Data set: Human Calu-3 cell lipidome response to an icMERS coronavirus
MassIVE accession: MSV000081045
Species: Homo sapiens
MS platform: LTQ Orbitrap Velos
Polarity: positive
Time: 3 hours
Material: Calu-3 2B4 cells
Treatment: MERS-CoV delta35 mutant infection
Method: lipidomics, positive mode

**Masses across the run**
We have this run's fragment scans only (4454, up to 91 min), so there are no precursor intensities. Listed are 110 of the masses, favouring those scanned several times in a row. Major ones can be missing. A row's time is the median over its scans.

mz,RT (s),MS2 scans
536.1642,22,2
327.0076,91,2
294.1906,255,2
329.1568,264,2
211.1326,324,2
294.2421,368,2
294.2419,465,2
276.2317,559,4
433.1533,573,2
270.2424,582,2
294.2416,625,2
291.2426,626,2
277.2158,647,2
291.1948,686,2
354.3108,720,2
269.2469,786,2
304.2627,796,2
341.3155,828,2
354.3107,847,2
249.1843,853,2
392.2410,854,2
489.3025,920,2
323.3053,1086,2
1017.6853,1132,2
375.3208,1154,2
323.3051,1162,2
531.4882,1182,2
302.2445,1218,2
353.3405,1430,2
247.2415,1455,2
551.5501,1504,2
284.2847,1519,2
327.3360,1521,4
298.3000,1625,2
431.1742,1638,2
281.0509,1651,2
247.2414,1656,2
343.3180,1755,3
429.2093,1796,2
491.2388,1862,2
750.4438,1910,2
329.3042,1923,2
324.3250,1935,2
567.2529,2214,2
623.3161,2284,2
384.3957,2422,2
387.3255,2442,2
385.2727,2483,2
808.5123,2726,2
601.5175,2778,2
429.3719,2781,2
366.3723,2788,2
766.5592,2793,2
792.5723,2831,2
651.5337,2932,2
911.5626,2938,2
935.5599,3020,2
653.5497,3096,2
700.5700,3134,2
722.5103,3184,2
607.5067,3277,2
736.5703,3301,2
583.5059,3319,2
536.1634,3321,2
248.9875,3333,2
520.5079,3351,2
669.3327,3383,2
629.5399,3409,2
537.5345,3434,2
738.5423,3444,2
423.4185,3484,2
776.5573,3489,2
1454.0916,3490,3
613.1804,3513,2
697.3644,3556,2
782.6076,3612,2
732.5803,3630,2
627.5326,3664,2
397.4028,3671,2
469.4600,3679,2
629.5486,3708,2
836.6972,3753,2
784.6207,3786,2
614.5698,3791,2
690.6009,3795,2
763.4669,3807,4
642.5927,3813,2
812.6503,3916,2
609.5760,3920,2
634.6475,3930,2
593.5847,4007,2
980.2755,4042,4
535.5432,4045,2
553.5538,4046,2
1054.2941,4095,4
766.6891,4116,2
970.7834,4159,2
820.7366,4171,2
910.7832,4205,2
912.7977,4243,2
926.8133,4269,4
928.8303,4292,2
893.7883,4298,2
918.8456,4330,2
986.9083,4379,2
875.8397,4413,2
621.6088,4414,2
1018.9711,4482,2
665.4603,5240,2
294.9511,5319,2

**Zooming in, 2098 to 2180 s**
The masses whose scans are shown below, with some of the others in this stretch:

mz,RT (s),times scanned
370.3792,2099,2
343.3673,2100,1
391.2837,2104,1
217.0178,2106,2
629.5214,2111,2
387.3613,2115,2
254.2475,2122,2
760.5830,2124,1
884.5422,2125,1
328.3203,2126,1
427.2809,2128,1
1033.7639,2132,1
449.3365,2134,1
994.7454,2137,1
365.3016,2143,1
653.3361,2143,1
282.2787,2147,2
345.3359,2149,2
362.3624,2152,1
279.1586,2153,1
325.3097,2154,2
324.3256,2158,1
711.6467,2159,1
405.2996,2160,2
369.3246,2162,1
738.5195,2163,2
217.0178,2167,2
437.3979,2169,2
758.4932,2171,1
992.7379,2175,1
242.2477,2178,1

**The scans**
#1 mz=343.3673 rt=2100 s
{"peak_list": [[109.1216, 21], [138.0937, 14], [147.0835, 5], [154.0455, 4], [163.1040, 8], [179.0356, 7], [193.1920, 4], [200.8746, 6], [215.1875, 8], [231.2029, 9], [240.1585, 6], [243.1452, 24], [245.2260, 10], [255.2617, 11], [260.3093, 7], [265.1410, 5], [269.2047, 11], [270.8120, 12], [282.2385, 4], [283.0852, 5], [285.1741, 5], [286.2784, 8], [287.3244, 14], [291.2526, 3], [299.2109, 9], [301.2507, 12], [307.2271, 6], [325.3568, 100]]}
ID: Formula candidates: C21H47N2O+, score 0.26. Mass differences fit H2O to 325.3568.

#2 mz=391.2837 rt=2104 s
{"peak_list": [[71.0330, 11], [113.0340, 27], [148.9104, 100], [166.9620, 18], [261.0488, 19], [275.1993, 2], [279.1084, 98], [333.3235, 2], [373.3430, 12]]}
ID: Ion formula probably C24H39O4+. A better scan would help confirm this. Much of the strong signal is not assigned to this ion.

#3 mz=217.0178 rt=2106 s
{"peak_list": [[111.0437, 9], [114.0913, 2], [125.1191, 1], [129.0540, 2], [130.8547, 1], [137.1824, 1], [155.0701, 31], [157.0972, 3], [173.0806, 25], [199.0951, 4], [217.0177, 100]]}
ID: Low-mass fragments fit 111.0437 C6H7O2+.

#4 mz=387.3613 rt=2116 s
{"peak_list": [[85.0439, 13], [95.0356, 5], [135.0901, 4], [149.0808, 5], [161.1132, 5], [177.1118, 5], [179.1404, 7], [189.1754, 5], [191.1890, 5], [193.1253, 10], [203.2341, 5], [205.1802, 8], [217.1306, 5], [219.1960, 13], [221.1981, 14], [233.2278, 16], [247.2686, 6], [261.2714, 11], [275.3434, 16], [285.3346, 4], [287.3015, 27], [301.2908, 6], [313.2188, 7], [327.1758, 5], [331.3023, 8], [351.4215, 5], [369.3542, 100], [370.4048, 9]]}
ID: The ion is C27H47O+. A better scan would help confirm this.

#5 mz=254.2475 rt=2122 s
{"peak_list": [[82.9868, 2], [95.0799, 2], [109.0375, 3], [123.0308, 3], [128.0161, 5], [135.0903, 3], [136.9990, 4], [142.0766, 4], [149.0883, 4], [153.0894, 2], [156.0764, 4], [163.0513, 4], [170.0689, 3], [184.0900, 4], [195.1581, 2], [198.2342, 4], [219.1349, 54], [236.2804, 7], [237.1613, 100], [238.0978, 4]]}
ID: The ion is C16H32NO+. A better scan would help confirm this. Much of the strong signal is not assigned to this ion.

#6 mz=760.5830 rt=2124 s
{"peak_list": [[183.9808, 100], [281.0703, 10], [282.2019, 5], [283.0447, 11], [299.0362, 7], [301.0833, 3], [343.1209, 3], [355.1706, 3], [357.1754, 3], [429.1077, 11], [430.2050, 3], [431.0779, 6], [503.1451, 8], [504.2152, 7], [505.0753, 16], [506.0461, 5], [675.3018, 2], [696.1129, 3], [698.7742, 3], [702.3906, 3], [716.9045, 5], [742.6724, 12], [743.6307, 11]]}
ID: Ion formula probably C42H83NO8P+. A better scan would help confirm this.

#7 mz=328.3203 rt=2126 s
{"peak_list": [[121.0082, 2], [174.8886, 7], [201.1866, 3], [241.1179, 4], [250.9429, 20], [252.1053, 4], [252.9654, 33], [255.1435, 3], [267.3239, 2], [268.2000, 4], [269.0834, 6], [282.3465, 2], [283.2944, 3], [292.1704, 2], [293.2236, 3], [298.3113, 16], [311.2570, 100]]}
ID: Ion formula probably C20H42NO2+. Much of the strong signal is not assigned to this ion.

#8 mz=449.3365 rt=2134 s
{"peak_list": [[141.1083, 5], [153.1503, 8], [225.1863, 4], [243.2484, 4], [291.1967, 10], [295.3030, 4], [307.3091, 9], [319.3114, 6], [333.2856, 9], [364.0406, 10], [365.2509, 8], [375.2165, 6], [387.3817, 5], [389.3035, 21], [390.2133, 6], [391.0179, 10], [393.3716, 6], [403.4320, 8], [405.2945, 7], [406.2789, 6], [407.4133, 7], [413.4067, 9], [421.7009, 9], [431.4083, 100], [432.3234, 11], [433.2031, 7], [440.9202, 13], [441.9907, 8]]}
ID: Ion formula probably C26H45N2O4+. A better scan would help confirm this.

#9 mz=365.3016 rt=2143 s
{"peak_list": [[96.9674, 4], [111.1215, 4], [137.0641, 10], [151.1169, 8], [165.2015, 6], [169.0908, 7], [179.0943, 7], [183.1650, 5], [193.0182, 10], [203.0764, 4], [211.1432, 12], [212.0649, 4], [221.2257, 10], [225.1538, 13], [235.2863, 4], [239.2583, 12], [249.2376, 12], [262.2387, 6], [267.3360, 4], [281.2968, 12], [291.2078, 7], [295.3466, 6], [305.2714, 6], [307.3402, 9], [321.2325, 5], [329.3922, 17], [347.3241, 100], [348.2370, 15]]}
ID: Ion formula probably C21H42NaO3+. This ion alone may not settle the call.

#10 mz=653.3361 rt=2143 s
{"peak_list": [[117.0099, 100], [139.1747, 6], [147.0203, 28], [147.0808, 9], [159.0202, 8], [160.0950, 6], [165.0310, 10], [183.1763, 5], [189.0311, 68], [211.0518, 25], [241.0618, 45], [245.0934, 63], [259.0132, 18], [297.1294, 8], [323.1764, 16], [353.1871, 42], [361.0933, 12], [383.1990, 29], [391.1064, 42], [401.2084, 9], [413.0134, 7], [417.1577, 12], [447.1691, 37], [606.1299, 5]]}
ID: Ion formula probably C34H55O8P2+. (p = 0.50).
Fragment ions: 147.0203: C5H8O3P+ | 147.0808: C10H11O+ | 159.0202: C6H8O3P+ | 165.0310: C5H10O4P+ | 189.0311: C7H10O4P+ | 211.0518: C10H12O3P+ | 241.0618: C11H14O4P+ | 245.0934: C11H18O4P+ | 259.0132: C6H13O7P2+ | 323.1764: C18H28O3P+ | 353.1871: C19H30O4P+ | 383.1990: C20H32O5P+ | 391.1064: C16H25O7P2+ | 417.1577: C19H31O6P2+ | 447.1691: C20H33O7P2+

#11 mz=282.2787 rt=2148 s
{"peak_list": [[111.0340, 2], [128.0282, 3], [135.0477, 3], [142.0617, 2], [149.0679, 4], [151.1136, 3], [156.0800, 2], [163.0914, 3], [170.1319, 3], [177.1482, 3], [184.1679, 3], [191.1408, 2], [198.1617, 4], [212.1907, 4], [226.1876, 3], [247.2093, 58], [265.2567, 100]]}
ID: The ion is C18H36NO+. A better scan would help confirm this. Much of the strong signal is not assigned to this ion.

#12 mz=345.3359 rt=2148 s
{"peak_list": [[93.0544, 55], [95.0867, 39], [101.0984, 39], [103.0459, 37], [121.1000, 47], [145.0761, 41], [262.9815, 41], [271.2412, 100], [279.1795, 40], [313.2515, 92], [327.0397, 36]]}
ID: Ion formula probably C21H45O3+. A better scan would help confirm this.

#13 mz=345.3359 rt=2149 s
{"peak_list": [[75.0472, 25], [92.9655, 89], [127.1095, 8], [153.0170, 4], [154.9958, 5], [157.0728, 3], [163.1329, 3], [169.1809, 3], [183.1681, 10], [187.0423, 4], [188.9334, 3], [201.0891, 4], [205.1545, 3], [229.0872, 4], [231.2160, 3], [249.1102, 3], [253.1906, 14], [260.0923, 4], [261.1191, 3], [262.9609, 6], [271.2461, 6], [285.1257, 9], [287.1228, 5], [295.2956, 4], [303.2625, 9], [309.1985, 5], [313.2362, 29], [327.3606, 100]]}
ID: Ion formula probably C21H45O3+. A better scan would help confirm this. Much of the strong signal is not assigned to this ion.

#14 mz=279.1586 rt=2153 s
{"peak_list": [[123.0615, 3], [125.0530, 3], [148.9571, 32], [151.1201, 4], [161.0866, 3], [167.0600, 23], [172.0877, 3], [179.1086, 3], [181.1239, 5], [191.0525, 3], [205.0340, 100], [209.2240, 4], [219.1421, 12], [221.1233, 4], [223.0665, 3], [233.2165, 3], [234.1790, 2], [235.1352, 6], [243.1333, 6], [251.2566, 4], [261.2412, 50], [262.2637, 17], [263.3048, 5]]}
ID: The ion is C16H23O4+. A better scan would help confirm this. Much of the strong signal is not assigned to this ion.

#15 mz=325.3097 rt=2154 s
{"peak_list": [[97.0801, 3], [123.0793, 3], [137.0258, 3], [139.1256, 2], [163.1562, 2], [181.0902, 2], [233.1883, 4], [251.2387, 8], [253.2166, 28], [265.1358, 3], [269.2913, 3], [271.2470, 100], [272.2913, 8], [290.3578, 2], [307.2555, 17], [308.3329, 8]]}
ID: The ion is C21H41O2+. A better scan would help confirm this.

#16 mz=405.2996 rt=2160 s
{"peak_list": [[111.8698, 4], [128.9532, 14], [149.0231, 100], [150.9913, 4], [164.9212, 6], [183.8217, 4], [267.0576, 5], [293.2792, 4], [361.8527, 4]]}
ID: Ion formula probably C25H41O4+. (p = 0.73). Likely class: Benzene and substituted derivatives. A better scan would help confirm this.
Fragment ions: 149.0231: C8H5O3+

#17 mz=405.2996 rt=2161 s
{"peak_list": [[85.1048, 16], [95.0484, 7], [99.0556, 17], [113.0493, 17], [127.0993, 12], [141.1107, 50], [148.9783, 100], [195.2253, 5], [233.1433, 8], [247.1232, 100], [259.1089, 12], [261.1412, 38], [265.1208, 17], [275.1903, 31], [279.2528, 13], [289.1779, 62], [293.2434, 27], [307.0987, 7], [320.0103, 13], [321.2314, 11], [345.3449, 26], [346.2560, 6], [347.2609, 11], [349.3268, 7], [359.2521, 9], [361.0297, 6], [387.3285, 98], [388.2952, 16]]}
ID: Ion formula probably C25H41O4+. A better scan would help confirm this. Much of the strong signal is not assigned to this ion.

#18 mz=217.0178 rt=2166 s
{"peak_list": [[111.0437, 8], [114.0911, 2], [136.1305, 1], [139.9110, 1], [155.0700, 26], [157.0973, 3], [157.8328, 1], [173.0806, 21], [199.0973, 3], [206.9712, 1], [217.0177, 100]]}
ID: Low-mass fragments fit 111.0437 C6H7O2+.

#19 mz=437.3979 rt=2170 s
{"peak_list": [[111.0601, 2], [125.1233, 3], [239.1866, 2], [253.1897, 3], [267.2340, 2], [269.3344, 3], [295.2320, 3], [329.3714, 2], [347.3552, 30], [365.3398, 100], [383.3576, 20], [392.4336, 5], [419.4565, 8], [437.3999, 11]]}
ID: Ion formula probably C28H53O3+. A better scan would help confirm this. (p = 0.71).
Fragment ions: 365.3398: C24H45O2+ | 437.3999: precursor

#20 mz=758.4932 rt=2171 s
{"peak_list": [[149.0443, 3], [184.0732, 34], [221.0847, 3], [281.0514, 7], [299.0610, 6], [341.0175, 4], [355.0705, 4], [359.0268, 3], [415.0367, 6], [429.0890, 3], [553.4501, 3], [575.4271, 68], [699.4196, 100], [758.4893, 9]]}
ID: A weak lead: PC 30:1;O2, C38H74NO10P, [M+Na]+. (p = 0.91).
Fragment ions: 575.4271: C33H60NaO6+ | 699.4196: C35H65NaO10P+ | 758.4893: precursor

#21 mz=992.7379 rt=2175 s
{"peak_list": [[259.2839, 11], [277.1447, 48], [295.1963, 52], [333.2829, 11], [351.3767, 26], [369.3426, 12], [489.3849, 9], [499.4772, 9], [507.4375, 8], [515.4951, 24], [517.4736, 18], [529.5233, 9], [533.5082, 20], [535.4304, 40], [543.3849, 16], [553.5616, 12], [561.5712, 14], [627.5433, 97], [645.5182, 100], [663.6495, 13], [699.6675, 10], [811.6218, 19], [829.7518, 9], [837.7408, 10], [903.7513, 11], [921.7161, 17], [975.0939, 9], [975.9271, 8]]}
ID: Ion formula probably C57H102NO12+. A better scan would help confirm this.

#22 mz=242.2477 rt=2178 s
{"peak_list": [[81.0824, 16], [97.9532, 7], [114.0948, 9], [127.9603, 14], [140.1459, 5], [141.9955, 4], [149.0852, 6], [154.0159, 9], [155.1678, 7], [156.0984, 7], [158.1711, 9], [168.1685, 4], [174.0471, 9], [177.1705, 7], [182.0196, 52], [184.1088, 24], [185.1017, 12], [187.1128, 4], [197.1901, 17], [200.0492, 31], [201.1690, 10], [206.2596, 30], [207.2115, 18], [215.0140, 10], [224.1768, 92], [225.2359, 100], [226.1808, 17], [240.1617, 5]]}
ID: Ion formula probably C15H32NO+. A better scan would help confirm this.

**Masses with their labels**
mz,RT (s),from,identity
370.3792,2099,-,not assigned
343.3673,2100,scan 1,not assigned
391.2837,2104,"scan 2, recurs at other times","tentatively C24H39O4+ (the spectrum may be mixed) (perhaps background, or a peak's tail)"
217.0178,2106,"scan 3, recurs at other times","not assigned (perhaps background, or a peak's tail)"
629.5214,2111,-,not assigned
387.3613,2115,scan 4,probably C27H47O+
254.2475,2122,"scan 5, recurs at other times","probably C16H32NO+ (the spectrum may be mixed) (perhaps background, or a peak's tail)"
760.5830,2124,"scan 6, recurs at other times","tentatively C42H83NO8P+ (perhaps background, or a peak's tail)"
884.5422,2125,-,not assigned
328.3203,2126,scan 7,tentatively C20H42NO2+ (the spectrum may be mixed)
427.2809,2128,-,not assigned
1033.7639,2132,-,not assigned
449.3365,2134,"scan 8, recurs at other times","tentatively C26H45N2O4+ (perhaps background, or a peak's tail)"
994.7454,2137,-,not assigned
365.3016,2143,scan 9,tentatively C21H42NaO3+
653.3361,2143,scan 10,tentatively C34H55O8P2+
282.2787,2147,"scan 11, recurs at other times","probably C18H36NO+ (the spectrum may be mixed) (perhaps background, or a peak's tail)"
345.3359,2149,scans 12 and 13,tentatively C21H45O3+
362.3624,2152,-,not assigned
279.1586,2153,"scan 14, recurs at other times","probably C16H23O4+ (the spectrum may be mixed) (perhaps background, or a peak's tail)"
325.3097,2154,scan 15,probably C21H41O2+
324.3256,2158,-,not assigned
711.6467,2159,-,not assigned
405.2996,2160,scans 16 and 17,tentatively C25H41O4+
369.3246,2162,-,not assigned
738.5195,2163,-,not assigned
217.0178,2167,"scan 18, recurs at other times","not assigned (perhaps background, or a peak's tail)"
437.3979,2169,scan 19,tentatively C28H53O3+
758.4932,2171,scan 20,"tentatively PC 30:1;O2, C38H74NO10P [M+Na]+"
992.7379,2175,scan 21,tentatively C57H102NO12+
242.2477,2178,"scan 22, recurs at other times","tentatively C15H32NO+ (perhaps background, or a peak's tail)"